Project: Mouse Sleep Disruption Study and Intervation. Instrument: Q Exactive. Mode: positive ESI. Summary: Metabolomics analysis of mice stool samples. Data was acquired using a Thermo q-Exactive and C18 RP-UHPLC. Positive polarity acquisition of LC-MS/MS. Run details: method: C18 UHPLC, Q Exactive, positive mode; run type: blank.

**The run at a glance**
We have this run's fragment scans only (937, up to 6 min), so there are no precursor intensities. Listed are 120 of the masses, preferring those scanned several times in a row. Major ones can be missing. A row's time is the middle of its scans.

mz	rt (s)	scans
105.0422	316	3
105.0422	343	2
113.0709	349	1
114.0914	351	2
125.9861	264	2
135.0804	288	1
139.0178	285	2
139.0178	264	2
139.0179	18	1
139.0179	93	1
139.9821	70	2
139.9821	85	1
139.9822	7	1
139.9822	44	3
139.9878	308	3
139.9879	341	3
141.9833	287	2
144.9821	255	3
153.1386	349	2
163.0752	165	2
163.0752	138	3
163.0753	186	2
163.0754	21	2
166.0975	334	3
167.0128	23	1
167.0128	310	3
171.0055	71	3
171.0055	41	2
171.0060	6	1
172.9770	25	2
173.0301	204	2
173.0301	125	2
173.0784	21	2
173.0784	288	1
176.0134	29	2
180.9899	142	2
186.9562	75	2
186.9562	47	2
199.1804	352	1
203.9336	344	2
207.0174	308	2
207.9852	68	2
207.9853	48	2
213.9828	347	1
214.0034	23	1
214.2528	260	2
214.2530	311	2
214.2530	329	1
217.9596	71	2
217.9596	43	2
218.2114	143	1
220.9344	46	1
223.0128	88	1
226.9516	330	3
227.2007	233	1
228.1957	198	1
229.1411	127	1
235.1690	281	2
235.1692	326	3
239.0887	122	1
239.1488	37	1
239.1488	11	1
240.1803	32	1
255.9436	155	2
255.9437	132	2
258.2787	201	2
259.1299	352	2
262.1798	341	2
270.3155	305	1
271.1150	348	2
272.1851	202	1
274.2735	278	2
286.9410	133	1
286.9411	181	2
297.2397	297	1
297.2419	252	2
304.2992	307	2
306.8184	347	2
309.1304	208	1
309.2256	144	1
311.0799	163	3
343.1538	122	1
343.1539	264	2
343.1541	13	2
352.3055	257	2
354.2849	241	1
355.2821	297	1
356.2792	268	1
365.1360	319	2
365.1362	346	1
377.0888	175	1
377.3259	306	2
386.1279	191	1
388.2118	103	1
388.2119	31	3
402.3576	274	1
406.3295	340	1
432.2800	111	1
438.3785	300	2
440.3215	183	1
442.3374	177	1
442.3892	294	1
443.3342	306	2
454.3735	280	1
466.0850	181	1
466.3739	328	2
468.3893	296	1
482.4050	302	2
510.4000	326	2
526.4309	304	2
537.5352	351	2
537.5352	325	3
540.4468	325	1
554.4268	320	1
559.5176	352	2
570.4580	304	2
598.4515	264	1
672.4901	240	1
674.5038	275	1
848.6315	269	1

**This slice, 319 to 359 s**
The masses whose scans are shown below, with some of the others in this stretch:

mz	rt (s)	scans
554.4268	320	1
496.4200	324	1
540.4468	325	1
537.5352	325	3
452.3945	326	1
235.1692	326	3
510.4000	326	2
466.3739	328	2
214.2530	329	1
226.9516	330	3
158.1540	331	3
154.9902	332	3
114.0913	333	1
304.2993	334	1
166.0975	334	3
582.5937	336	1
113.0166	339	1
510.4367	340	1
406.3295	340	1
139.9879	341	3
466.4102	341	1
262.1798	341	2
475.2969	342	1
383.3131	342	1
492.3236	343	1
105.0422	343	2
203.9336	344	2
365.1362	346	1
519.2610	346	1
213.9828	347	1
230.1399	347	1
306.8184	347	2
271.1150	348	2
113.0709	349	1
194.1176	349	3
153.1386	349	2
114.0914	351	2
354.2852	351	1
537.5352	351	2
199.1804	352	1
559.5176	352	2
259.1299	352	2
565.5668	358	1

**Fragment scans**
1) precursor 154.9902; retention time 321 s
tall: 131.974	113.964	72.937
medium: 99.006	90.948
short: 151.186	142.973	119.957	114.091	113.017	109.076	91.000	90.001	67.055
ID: Likely inorganic or metal-containing ion. (p = 0.80)

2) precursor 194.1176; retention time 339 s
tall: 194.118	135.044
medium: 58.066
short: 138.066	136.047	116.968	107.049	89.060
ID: Tentatively (4-carboxyphenyl)methyl-trimethylazanium, C[N+](C)(C)Cc1ccc(C(=O)O)cc1 (C11H16NO2, [M]+). (p = 0.56).
Candidates for C11H16NO2 [M]+, with the chance of each: (4-carboxyphenyl)methyl-trimethylazanium, C[N+](C)(C)Cc1ccc(C(=O)O)cc1, p=0.56; (3-carboxyphenyl)methyl-trimethylazanium, C[N+](C)(C)Cc1cccc(C(=O)O)c1, p=0.06; none of these, p=0.38
Peak formulas, by exact mass: m/z 58.066 C3H8N+; m/z 107.049 C7H7O+ loss of C4H9NO; m/z 135.044 C8H7O2+ loss of C3H9N; m/z 138.066 C8H10O2+•; m/z 194.118 precursor

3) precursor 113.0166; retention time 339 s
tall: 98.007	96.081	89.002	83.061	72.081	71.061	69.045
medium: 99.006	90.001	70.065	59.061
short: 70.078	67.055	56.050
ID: No confident match or formula.

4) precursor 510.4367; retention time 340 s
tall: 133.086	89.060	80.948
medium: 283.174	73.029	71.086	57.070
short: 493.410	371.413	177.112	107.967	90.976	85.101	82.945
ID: [M+NH4]+ of C27H56O7; a weak lead is CCCCCCCCCCCCCCCOCCOCCOCCOCCOCCOCCO or something close to it. (p = 0.63). Class: Organooxygen compounds.
Peak formulas, by exact mass: m/z 57.070 C4H9+; m/z 71.086 C5H11+; m/z 73.029 C3H5O2+; m/z 85.101 C6H13+; m/z 283.174 C12H27O7+; m/z 493.410 C27H57O7+ loss of NH3

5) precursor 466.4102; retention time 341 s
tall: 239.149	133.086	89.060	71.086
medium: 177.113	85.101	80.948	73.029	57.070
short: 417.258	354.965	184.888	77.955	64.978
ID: [M+NH4]+ of C25H52O6; a weak lead is CCCCCCCCCCCCCCCOCCOCCOCCOCCOCCO or something close to it. (p = 0.57).
Peak formulas, by exact mass: m/z 57.070 C4H9+; m/z 71.086 C5H11+; m/z 73.029 C3H5O2+; m/z 85.101 C6H13+; m/z 239.149 C10H23O6+

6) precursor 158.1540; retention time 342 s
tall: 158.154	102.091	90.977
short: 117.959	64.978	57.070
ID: Ion C9H20NO+, likely [M+H]+ of C9H19NO; structure open.

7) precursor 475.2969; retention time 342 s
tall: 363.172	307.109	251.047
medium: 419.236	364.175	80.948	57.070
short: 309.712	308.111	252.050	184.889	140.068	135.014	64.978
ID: Tentatively bis(2,4-ditert-butylphenyl) hydrogen phosphate, CC(C)(C)c1ccc(OP(=O)(O)Oc2ccc(C(C)(C)C)cc2C(C)(C)C)c(C(C)(C)C)c1 (C28H43O4P, [M+H]+). (p = 0.57).
Candidates for C28H43O4P [M+H]+, with the chance of each: bis(2,4-ditert-butylphenyl) hydrogen phosphate, CC(C)(C)c1ccc(OP(=O)(O)Oc2ccc(C(C)(C)C)cc2C(C)(C)C)c(C(C)(C)C)c1, p=0.57; none of these, p=0.43
Peak formulas, by exact mass: m/z 57.070 C4H9+; m/z 251.047 C12H12O4P+; m/z 307.109 C16H20O4P+; m/z 363.172 C20H28O4P+; m/z 419.236 C24H36O4P+ loss of C4H8

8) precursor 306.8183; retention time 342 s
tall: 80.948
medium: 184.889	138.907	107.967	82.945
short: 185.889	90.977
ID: Likely inorganic or metal-containing ion. (p = 0.80)

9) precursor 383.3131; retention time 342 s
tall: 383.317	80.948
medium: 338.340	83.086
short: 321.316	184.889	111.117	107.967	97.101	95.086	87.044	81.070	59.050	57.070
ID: No confident match or formula.

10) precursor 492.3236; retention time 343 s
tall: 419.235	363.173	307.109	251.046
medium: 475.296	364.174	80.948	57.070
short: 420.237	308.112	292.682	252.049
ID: Comes out with scan 7, and together they fit one molecule, C28H43O4P, as [M+H]+ there and [M+NH4]+ here. Tentatively bis(2,4-ditert-butylphenyl) hydrogen phosphate, CC(C)(C)c1ccc(OP(=O)(O)Oc2ccc(C(C)(C)C)cc2C(C)(C)C)c(C(C)(C)C)c1 (C28H43O4P, [M+NH4]+). (p = 0.64). Class: Organic phosphoric acids and derivatives.
Candidates for C28H43O4P [M+NH4]+, with the chance of each: bis(2,4-ditert-butylphenyl) hydrogen phosphate, CC(C)(C)c1ccc(OP(=O)(O)Oc2ccc(C(C)(C)C)cc2C(C)(C)C)c(C(C)(C)C)c1, p=0.64; bis(2,6-ditert-butylphenyl) hydrogen phosphate, CC(C)(C)c1cccc(C(C)(C)C)c1OP(=O)(O)Oc1c(C(C)(C)C)cccc1C(C)(C)C, p=0.04; bis(3,5-ditert-butylphenyl) hydrogen phosphate, CC(C)(C)c1cc(OP(=O)(O)Oc2cc(C(C)(C)C)cc(C(C)(C)C)c2)cc(C(C)(C)C)c1, p=0.03; none of these, p=0.29
Peak formulas, by exact mass: m/z 57.070 C4H9+; m/z 251.046 C12H12O4P+; m/z 307.109 C16H20O4P+; m/z 363.173 C20H28O4P+; m/z 419.235 C24H36O4P+ loss of C4H11N; m/z 475.296 C28H44O4P+ loss of NH3

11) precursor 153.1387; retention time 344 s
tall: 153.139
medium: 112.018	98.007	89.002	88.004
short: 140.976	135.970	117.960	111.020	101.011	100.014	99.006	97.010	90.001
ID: Composition C9H17N2+; not identified further. This ion alone may not settle the call.

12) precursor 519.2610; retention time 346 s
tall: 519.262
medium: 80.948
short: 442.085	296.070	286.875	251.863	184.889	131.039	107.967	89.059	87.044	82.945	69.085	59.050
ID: Appears at about the same time as scan 7, and together they fit one molecule, C28H43O4P, as [M+H]+ there and [M+2Na-H]+ here. Going by this scan only: No annotation.

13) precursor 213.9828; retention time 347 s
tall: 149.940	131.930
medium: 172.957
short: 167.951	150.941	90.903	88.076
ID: Likely inorganic or metal-containing ion. (p = 0.80)

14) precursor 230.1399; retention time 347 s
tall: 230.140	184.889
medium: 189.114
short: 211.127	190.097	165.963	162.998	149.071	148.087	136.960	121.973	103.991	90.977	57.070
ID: Best ion formula, uncertain: C12H16N5+. This spectrum alone may not be enough to confirm it.

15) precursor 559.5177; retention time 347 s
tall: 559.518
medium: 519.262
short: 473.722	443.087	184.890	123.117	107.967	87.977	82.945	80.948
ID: Composition C34H68N2NaO2+; not identified further. This ion alone may not settle the call.

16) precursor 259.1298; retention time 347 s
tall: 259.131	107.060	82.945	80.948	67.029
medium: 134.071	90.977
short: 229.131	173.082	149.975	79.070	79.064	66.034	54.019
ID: No annotation.

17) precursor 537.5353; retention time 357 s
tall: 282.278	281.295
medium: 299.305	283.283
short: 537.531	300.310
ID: [M+H]+ of C34H68N2O2; a weak lead is N-[2-(hexadecanoylamino)ethyl]hexadecanamide, CCCCCCCCCCCCCCCC(=O)NCCNC(=O)CCCCCCCCCCCCCCC or something close to it. (p = 0.68). Class: Fatty Acyls.
Peak formulas, by exact mass: m/z 281.295 C18H37N2+; m/z 282.278 C18H36NO+; m/z 299.305 C18H39N2O+; m/z 537.531 precursor

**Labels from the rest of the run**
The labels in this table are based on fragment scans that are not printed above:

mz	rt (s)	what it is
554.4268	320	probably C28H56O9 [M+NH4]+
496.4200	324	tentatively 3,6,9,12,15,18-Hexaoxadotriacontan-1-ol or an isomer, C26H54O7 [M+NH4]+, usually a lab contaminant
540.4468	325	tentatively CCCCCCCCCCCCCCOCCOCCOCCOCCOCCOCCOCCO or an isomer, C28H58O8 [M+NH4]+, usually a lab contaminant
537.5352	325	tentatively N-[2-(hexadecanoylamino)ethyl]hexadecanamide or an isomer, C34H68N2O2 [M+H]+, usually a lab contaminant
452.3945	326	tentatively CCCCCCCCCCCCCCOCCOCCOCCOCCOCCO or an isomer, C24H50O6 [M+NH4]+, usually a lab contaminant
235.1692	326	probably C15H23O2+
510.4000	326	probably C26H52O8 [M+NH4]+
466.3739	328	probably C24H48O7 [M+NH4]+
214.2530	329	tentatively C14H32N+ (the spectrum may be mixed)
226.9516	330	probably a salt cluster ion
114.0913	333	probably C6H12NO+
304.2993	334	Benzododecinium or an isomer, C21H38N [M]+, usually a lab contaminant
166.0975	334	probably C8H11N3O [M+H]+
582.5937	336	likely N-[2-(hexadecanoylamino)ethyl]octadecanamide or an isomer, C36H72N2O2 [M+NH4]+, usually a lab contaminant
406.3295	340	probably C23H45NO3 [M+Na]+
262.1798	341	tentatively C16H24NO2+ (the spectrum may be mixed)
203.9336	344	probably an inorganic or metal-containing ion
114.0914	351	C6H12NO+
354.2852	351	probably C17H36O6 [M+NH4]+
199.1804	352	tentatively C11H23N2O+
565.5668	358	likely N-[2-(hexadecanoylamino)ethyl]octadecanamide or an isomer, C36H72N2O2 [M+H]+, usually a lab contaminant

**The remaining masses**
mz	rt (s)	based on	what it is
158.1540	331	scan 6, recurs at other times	probably C9H19NO [M+H]+ (perhaps background, or a peak's tail)
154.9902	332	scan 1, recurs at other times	probably an inorganic or metal-containing ion (perhaps background, or a peak's tail)
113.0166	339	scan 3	unknown
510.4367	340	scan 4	tentatively CCCCCCCCCCCCCCCOCCOCCOCCOCCOCCOCCO or an isomer, C27H56O7 [M+NH4]+, usually a lab contaminant
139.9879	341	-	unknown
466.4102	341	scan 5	tentatively CCCCCCCCCCCCCCCOCCOCCOCCOCCOCCO or an isomer, C25H52O6 [M+NH4]+, usually a lab contaminant
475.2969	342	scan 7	tentatively bis(2,4-ditert-butylphenyl) hydrogen phosphate, C28H43O4P [M+H]+, usually a lab contaminant
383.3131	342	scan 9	unknown
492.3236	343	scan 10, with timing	probably [M+NH4]+ of the molecule that gives 475.2969 (C28H43O4P), usually a lab contaminant
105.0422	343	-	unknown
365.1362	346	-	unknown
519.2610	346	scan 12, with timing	probably [M+2Na-H]+ of the molecule that gives 475.2969 (C28H43O4P), usually a lab contaminant
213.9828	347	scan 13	probably an inorganic or metal-containing ion
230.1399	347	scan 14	tentatively C12H16N5+
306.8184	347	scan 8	probably an inorganic or metal-containing ion
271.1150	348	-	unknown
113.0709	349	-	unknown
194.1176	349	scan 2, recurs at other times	tentatively (4-carboxyphenyl)methyl-trimethylazanium, C11H16NO2 [M]+, usually a lab contaminant (perhaps background, or a peak's tail)
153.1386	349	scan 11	probably C9H17N2+
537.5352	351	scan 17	tentatively N-[2-(hexadecanoylamino)ethyl]hexadecanamide or an isomer, C34H68N2O2 [M+H]+, usually a lab contaminant
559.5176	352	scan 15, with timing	probably [M+Na]+ of the molecule that gives 537.5352 (tentatively N-[2-(hexadecanoylamino)ethyl]hexadecanamide or an isomer), usually a lab contaminant
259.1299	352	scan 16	unknown

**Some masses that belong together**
- At 342 s, 3 masses probably come from one molecule, tentatively bis(2,4-ditert-butylphenyl) hydrogen phosphate (C28H43O4P), usually a lab contaminant: 475.2969 [M+H]+, 492.3236 [M+NH4]+ and 519.2610 [M+2Na-H]+.
- At 351 s, 2 masses probably come from one molecule, tentatively N-[2-(hexadecanoylamino)ethyl]hexadecanamide or an isomer (C34H68N2O2), usually a lab contaminant: 537.5352 [M+H]+ and 559.5176 [M+Na]+.